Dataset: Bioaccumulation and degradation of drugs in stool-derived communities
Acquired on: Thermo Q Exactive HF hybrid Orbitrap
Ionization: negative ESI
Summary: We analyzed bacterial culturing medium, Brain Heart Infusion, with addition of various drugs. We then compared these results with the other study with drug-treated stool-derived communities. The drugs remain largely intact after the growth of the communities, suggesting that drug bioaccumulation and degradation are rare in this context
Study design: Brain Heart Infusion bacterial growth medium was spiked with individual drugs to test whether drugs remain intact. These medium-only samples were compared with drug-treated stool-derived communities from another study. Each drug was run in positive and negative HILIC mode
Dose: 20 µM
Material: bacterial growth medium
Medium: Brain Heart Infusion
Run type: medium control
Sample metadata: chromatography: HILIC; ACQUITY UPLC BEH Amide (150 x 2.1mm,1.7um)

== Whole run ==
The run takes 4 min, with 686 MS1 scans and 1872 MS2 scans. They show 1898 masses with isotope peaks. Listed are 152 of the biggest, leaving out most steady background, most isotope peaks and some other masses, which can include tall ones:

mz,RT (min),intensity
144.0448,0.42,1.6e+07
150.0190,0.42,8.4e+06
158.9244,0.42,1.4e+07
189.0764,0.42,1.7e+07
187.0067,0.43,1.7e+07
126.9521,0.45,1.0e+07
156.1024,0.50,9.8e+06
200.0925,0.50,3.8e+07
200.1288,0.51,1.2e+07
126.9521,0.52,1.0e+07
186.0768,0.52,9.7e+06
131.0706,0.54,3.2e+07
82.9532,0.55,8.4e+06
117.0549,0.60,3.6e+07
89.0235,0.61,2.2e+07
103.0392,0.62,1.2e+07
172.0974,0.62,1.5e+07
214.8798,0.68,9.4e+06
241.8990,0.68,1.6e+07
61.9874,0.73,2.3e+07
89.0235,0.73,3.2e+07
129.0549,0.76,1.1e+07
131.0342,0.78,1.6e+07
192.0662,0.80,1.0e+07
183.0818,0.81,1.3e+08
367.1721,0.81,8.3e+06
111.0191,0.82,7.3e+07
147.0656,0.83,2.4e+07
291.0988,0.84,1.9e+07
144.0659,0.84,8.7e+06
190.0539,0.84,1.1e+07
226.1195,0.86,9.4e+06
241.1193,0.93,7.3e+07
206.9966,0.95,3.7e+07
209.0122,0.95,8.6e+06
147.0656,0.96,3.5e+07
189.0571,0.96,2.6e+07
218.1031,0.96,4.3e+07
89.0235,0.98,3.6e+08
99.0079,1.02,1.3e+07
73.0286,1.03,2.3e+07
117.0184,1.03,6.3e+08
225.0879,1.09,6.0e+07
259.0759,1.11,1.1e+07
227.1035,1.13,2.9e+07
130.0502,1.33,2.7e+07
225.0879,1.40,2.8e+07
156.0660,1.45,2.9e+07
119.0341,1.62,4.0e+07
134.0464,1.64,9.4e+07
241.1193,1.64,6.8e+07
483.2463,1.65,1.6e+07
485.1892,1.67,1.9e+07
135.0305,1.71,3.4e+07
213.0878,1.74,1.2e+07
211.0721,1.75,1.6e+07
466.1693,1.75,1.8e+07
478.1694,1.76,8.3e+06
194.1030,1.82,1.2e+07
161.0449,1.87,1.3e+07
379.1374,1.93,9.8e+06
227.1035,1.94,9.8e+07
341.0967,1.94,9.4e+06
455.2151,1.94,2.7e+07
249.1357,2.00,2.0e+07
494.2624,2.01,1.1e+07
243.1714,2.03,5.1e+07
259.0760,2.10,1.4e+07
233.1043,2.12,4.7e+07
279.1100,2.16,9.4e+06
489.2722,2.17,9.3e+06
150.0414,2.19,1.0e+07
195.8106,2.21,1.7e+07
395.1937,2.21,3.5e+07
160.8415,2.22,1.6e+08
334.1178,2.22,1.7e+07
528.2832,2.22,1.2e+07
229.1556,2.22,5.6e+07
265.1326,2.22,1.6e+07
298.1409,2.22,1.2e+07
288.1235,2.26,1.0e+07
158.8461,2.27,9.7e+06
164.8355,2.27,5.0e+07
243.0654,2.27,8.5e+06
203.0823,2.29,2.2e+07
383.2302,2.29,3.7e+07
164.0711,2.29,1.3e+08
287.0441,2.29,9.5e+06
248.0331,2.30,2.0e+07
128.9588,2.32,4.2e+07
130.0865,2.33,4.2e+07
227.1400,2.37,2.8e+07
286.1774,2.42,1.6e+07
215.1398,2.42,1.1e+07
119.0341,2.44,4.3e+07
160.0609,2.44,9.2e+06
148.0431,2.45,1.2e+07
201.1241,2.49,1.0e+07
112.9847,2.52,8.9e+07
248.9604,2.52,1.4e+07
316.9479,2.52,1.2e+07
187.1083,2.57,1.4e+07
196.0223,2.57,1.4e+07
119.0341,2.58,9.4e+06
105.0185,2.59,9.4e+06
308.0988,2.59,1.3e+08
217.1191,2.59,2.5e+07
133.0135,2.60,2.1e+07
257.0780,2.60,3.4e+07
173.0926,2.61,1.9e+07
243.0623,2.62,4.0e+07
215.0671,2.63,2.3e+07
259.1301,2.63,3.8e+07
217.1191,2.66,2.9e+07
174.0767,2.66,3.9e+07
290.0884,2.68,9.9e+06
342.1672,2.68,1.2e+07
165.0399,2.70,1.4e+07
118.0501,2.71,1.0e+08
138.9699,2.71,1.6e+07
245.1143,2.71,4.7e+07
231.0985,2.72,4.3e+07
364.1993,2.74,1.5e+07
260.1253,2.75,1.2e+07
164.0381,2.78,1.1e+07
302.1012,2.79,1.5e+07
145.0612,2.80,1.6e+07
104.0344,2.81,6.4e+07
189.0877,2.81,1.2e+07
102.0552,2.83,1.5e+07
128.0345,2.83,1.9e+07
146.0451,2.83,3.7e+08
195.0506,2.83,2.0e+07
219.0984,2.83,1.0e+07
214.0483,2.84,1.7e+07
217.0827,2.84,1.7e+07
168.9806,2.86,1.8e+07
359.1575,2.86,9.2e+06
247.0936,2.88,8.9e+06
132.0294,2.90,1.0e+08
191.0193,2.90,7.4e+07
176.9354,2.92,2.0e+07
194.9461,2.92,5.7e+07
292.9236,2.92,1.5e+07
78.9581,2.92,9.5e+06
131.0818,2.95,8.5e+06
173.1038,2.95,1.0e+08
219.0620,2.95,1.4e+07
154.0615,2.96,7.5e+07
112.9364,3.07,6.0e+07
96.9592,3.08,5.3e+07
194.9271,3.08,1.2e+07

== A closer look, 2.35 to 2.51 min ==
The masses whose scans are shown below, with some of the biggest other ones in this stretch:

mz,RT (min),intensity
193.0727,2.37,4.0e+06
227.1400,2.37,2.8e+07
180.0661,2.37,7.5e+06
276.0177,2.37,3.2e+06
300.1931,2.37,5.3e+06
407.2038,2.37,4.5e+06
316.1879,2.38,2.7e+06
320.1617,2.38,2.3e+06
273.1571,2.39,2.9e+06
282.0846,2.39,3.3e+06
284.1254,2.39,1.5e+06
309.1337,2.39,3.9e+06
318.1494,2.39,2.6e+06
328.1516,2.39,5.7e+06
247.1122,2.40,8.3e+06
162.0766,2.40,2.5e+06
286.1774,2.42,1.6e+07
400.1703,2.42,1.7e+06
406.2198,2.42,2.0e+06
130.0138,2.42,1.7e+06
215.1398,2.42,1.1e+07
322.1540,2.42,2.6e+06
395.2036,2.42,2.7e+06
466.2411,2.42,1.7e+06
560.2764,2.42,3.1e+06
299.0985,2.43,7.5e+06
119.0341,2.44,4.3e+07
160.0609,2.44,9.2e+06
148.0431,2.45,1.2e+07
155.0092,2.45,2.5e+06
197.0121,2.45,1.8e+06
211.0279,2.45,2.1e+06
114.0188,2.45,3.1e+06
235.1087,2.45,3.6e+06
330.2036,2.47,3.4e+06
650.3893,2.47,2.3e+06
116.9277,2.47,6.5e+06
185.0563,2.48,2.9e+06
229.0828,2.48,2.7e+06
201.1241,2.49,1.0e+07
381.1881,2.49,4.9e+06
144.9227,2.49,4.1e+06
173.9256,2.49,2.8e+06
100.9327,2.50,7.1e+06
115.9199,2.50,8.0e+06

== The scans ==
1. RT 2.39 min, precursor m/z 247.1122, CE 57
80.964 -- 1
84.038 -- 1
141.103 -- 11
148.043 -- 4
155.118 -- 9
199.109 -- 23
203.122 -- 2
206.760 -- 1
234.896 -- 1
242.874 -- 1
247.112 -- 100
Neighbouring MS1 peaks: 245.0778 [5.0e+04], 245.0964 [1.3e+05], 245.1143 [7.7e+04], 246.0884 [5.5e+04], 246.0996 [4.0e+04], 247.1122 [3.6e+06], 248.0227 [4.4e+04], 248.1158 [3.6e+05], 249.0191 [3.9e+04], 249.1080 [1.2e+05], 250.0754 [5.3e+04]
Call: Likely CSCCC(NC(=O)C(N)C(C)C)C(=O)O or a close isomer (C10H20N2O3S, [M-H]-). Estimated probability 0.84.
Peak formulas, by exact mass:
247.112 C10H19N2O3S- (precursor)
203.122 C9H19N2OS- (loss of CO2)
199.109 C9H15N2O3- (loss of CH4S)
155.118 C8H15N2O- (loss of C2H4O2S)
148.043 C5H10NO2S- (loss of C5H9NO)
141.103 C7H13N2O- (loss of C3H6O2S)
80.964 HO3S- (loss of C10H18N2)

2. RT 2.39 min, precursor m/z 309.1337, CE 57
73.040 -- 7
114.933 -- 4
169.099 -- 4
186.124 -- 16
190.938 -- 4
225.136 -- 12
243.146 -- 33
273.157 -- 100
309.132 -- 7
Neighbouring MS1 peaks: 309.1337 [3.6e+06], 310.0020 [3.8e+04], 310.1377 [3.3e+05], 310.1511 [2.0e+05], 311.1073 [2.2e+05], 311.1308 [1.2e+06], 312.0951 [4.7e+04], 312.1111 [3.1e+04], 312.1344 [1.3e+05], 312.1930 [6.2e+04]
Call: C11H22ClN4O4-; most likely C11H22N4O4 as [M+Cl]-. No structure assigned. Estimated probability 0.72.
Peak formulas, by exact mass:
309.132 C11H22ClN4O4- (precursor)
273.157 C11H21N4O4- (loss of HCl)
243.146 C10H19N4O3- (loss of CH3ClO)
186.124 C8H16N3O2- (loss of C3H6ClNO2)
73.040 C2H5N2O-
Ranked candidates for C11H22N4O4 [M+Cl]-:
CC(C)CC(NC(=O)C(N)CO)C(=O)NCC(N)=O, p=0.15
CCC(C)C(NC(=O)C(N)CO)C(=O)NCC(N)=O (in silico), p=0.06
something else, p=0.79

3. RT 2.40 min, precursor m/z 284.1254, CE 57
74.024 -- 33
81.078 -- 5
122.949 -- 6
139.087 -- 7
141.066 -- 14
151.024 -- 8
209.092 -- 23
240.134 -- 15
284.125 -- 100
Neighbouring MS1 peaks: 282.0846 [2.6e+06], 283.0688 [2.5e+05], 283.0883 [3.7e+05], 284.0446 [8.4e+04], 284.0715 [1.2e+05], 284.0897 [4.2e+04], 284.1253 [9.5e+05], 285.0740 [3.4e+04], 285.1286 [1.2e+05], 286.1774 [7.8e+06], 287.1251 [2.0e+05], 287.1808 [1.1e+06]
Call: C12H18N3O5-; most likely C12H19N3O5 as [M-H]-. No structure assigned. Estimated probability 0.91.
Peak formulas, by exact mass:
284.125 C12H18N3O5- (precursor)
240.134 C11H18N3O3- (loss of CO2)
209.092 C10H13N2O3- (loss of C2H5NO2)
141.066 C6H9N2O2- (loss of C6H9NO3)
139.087 C7H11N2O- (loss of C5H7NO4)
74.024 C2H4NO2-
Ranked candidates for C12H19N3O5 [M-H]-:
CC(C)C(NC(=O)C1CCC(=O)N1)C(=O)NCC(=O)O (in silico), p=0.20
something else, p=0.80

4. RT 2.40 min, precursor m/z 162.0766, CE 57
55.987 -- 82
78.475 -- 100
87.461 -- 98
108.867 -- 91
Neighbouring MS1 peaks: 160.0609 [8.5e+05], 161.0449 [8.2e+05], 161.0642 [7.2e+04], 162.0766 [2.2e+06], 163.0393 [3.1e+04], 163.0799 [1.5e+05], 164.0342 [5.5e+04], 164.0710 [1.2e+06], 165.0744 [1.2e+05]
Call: Best ion formula, uncertain: C6H12NO4-. Another ion of the same compound would help confirm this. Some main peaks are unassigned, so the spectrum may be mixed.

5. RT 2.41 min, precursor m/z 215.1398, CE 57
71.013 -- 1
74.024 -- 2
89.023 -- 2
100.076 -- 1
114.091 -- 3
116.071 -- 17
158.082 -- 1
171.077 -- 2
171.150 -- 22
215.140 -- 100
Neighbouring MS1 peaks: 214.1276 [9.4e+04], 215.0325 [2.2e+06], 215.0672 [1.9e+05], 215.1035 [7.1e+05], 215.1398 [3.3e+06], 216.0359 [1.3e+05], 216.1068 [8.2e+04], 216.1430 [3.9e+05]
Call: Tentatively Valylvaline, CC(C)C(N)C(=O)NC(C(=O)O)C(C)C or a related isomer (C10H20N2O3, [M-H]-). Estimated probability 0.54. The spectrum may be mixed.
Peak formulas, by exact mass:
215.140 C10H19N2O3- (precursor)
171.150 C9H19N2O- (loss of CO2)
171.077 C7H11N2O3- (loss of C3H8)
158.082 C7H12NO3- (loss of C3H7N)
116.071 C5H10NO2- (loss of C5H9NO)
114.091 C6H12NO- (loss of C4H7NO2)
100.076 C5H10NO- (loss of C5H9NO2)
89.023 C3H5O3- (loss of C7H14N2)
74.024 C2H4NO2- (loss of C8H15NO)
71.013 C3H3O2- (loss of C7H16N2O)

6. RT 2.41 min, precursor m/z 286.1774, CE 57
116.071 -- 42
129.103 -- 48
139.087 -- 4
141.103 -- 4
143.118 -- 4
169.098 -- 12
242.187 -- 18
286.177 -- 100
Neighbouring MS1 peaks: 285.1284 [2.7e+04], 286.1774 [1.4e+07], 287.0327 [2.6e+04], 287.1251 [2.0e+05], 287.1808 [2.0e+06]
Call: The ion is C13H24N3O4-. May be an in-source fragment. Estimated probability 1.00.
Peak formulas, by exact mass:
286.177 C13H24N3O4- (precursor)
242.187 C12H24N3O2- (loss of CO2)
169.098 C8H13N2O2- (loss of C5H11NO2)
143.118 C7H15N2O- (loss of C6H9NO3)
141.103 C7H13N2O- (loss of C6H11NO3)
139.087 C7H11N2O- (loss of C6H13NO3)
129.103 C6H13N2O- (loss of C7H11NO3)
116.071 C5H10NO2- (loss of C8H14N2O2)

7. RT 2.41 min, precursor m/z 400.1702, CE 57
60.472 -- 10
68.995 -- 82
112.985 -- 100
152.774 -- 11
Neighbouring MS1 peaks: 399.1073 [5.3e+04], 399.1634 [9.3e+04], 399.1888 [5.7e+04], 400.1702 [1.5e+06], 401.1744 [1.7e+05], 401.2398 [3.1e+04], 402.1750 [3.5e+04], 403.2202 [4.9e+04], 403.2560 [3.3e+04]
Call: Elutes with scan 6, and the two masses fit one molecule, C13H25N3O4, as [M-H]- there and [M+CF3COO]- here. The ion is then C15H25F3N3O6-.
Peak formulas, by exact mass:
112.985 C2F3O2-
68.995 CF3-

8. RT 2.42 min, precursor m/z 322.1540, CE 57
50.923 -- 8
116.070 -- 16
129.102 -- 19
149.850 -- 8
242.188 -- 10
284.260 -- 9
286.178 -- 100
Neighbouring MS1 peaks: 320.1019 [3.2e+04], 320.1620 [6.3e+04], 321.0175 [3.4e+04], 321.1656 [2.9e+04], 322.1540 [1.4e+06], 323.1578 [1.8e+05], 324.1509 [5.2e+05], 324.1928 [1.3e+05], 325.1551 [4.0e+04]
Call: Elutes with scan 7, and the two masses fit one molecule, C13H25N3O4, as [M+CF3COO]- there and [M+Cl]- here. The ion is then C13H25ClN3O4-.
Peak formulas, by exact mass:
286.178 C13H24N3O4- (loss of HCl)
242.188 C12H24N3O2- (loss of CHClO2)
129.102 C6H13N2O- (loss of C7H12ClNO3)
116.070 C5H10NO2-
Ranked candidates for C13H25N3O4 [M+Cl]-:
Ile-Gly-Val, CCC(C)C(N)C(=O)NCC(=O)NC(C(=O)O)C(C)C, p=0.11
Leu-Gly-Val, CC(C)CC(N)C(=O)NCC(=O)NC(C(=O)O)C(C)C, p=0.10
something else, p=0.79

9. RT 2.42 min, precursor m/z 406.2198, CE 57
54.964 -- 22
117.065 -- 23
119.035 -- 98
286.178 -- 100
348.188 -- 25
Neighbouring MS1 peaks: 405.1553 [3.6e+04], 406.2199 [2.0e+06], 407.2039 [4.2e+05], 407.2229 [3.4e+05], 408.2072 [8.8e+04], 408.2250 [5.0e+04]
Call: Best ion formula, uncertain: C15H37NO9P-. A better scan would help confirm this. Estimated probability 0.79.
Peak formulas, by exact mass:
286.178 C11H29NO5P- (loss of C4H8O4)
119.035 C4H7O4-

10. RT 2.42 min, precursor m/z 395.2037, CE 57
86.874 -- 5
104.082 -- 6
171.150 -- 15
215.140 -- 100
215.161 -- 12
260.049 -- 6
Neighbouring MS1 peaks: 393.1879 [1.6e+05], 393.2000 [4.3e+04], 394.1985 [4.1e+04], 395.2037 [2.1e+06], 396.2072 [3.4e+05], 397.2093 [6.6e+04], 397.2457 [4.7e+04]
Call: Losses from the precursor: C6H12O6 to 215.140. Formula: undetermined. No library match.

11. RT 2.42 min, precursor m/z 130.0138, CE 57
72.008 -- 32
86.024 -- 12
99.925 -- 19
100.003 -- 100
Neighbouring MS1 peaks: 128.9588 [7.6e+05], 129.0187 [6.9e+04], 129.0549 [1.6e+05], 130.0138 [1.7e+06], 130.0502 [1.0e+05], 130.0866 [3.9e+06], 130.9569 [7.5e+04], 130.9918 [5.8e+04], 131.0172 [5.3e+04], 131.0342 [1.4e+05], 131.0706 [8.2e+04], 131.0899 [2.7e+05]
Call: C4H4NO4-; most likely C4H5NO4 as [M-H]-. No structure assigned. Estimated probability 0.86. The spectrum may be mixed.
Peak formulas, by exact mass:
100.003 C3H2NO3- (loss of CH2O)
86.024 C3H4NO2- (loss of CO2)
72.008 C2H2NO2- (loss of C2H2O2)

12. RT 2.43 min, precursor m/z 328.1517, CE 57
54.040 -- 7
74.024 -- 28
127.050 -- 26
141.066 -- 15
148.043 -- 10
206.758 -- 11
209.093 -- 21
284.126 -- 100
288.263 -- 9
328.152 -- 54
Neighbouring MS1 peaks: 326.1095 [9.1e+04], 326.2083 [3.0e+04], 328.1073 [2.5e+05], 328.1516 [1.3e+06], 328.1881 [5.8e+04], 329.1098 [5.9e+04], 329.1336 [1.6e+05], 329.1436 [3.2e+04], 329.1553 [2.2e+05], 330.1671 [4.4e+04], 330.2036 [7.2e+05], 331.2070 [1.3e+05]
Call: Likely metal adduct ion. Estimated probability 0.56.

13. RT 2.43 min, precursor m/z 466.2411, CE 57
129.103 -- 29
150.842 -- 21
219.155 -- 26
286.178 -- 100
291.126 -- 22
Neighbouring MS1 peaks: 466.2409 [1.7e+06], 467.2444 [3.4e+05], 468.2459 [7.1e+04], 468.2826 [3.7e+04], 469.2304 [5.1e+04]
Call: Best ion formula, uncertain: C17H41NO11P-. Another ion of the same compound would help confirm this. Estimated probability 0.78.
Peak formulas, by exact mass:
286.178 C11H29NO5P- (loss of C6H12O6)

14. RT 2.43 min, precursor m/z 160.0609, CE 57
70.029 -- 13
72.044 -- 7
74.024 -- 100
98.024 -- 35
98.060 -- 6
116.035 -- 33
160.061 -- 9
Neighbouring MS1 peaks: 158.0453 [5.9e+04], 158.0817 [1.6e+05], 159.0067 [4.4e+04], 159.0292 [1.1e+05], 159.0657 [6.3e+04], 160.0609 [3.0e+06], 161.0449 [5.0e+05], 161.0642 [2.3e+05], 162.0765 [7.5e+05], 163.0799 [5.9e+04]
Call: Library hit: CC(=O)NC(C(=O)O)C(C)O; C6H11NO4; [M-H]-. Isomers are not excluded.
Peak formulas, by exact mass:
160.061 C6H10NO4- (precursor)
116.035 C4H6NO3- (loss of C2H4O)
98.024 C4H4NO2- (loss of C2H6O2)
74.024 C2H4NO2- glycinate
72.044 C3H6NO- (loss of C3H4O3)
70.029 C3H4NO- (loss of C3H6O3)

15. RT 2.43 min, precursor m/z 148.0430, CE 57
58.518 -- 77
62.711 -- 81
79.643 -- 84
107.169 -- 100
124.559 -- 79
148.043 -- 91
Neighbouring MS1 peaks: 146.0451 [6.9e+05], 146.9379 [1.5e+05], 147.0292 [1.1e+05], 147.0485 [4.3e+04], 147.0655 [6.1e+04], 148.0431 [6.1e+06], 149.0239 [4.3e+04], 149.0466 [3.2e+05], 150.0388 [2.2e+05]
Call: Best ion formula, uncertain: C5H10NO2S-. A better scan would help confirm this. Some main peaks are unassigned, so the spectrum may be mixed.

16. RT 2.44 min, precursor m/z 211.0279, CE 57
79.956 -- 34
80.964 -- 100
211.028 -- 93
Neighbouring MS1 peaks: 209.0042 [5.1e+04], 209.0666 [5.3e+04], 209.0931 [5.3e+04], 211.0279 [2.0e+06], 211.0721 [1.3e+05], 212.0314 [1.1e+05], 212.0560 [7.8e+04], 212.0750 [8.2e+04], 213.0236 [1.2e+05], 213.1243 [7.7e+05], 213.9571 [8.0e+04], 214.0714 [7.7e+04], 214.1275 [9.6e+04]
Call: Best ion formula, uncertain: C6H11O6S-. Estimated probability 0.89.
Peak formulas, by exact mass:
211.028 C6H11O6S- (precursor)
80.964 HO3S- (loss of C6H10O3)

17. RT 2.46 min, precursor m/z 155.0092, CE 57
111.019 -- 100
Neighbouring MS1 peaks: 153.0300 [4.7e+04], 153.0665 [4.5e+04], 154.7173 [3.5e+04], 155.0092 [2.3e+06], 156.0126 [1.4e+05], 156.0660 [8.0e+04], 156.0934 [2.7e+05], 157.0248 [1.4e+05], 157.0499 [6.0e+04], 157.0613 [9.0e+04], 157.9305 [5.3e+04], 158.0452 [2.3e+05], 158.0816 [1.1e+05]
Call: Tentatively Orotic acid, O=C(O)c1cc(O)nc(O)n1 (C5H4N2O4, [M-H]-). Estimated probability 0.56.
Peak formulas, by exact mass:
111.019 C4H3N2O2- (loss of CO2)
Ranked candidates for C5H4N2O4 [M-H]-:
Orotic acid, O=C(O)c1cc(O)nc(O)n1, p=0.56
something else, p=0.44

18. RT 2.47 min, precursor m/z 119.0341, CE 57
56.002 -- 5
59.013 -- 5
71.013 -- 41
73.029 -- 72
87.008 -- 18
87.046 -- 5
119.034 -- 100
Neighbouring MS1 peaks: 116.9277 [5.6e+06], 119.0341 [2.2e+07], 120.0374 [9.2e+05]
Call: The ion is C4H7O4-. Estimated probability 0.92.
Peak formulas, by exact mass:
119.034 C4H7O4- (precursor)
87.008 C3H3O3- (loss of CH4O)
73.029 C3H5O2- (loss of CH2O2)
71.013 C3H3O2- (loss of CH4O2)
59.013 C2H3O2- (loss of C2H4O2)

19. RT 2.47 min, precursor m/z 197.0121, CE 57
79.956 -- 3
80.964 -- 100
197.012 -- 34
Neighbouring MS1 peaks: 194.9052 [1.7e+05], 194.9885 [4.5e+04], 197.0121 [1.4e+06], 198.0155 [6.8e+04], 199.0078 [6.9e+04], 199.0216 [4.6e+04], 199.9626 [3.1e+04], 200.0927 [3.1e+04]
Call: C5H9O6S-; most likely C5H10O6S as [M-H]-. No structure assigned. Estimated probability 0.98.
Peak formulas, by exact mass:
197.012 C5H9O6S- (precursor)
80.964 HO3S- (loss of C5H8O3)

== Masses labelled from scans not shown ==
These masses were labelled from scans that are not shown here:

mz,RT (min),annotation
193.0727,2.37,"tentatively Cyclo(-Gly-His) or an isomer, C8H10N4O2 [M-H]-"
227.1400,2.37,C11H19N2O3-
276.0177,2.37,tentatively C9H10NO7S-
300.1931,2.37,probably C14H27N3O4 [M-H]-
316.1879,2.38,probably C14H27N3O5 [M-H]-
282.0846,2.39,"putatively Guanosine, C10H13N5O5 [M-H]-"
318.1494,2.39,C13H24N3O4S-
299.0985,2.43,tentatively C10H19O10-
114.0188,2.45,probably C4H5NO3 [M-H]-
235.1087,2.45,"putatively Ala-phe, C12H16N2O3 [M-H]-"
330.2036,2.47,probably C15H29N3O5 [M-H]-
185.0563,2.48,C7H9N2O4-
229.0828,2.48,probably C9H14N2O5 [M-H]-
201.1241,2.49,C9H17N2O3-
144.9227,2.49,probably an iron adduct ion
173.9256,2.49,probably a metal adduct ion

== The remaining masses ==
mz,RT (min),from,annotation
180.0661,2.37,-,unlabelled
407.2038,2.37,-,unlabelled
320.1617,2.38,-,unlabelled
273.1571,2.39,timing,probably [M-H]- of the molecule that gives 309.1337 (C11H22N4O4)
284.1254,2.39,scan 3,probably C12H19N3O5 [M-H]-
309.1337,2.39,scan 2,probably C11H22N4O4 [M+Cl]-
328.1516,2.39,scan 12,probably a metal adduct ion
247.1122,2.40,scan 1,"likely CSCCC(NC(=O)C(N)C(C)C)C(=O)O or an isomer, C10H20N2O3S [M-H]-"
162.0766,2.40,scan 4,tentatively C6H12NO4- (the spectrum may be mixed)
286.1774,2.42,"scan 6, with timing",probably [M-H]- of the molecule that gives 322.1540 (C13H25N3O4)
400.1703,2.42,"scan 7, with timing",probably [M+CF3COO]- of the molecule that gives 322.1540 (C13H25N3O4)
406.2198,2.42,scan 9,tentatively C15H37NO9P-
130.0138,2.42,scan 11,probably C4H5NO4 [M-H]- (the spectrum may be mixed)
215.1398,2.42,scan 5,"tentatively Valylvaline or an isomer, C10H20N2O3 [M-H]- (the spectrum may be mixed)"
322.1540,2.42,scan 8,probably C13H25N3O4 [M+Cl]-
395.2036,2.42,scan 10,unlabelled
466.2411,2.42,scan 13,tentatively C17H41NO11P-
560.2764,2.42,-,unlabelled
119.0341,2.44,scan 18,C4H7O4-
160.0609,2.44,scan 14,"putatively CC(=O)NC(C(=O)O)C(C)O, C6H11NO4 [M-H]-"
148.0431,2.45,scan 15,tentatively C5H10NO2S- (the spectrum may be mixed)
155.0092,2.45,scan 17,"tentatively Orotic acid, C5H4N2O4 [M-H]-"
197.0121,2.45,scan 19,probably C5H10O6S [M-H]-
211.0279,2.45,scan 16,tentatively C6H11O6S-
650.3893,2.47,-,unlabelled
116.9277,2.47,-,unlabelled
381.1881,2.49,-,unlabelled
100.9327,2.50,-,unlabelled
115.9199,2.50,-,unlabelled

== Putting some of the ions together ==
- At 2.39 min, 2 masses probably come from one molecule, C11H22N4O4: 309.1337 [M+Cl]- and 273.1571 [M-H]-.
- At 2.42 min, 3 masses probably come from one molecule, C13H25N3O4: 322.1540 [M+Cl]-, 286.1774 [M-H]- and 400.1703 [M+CF3COO]-.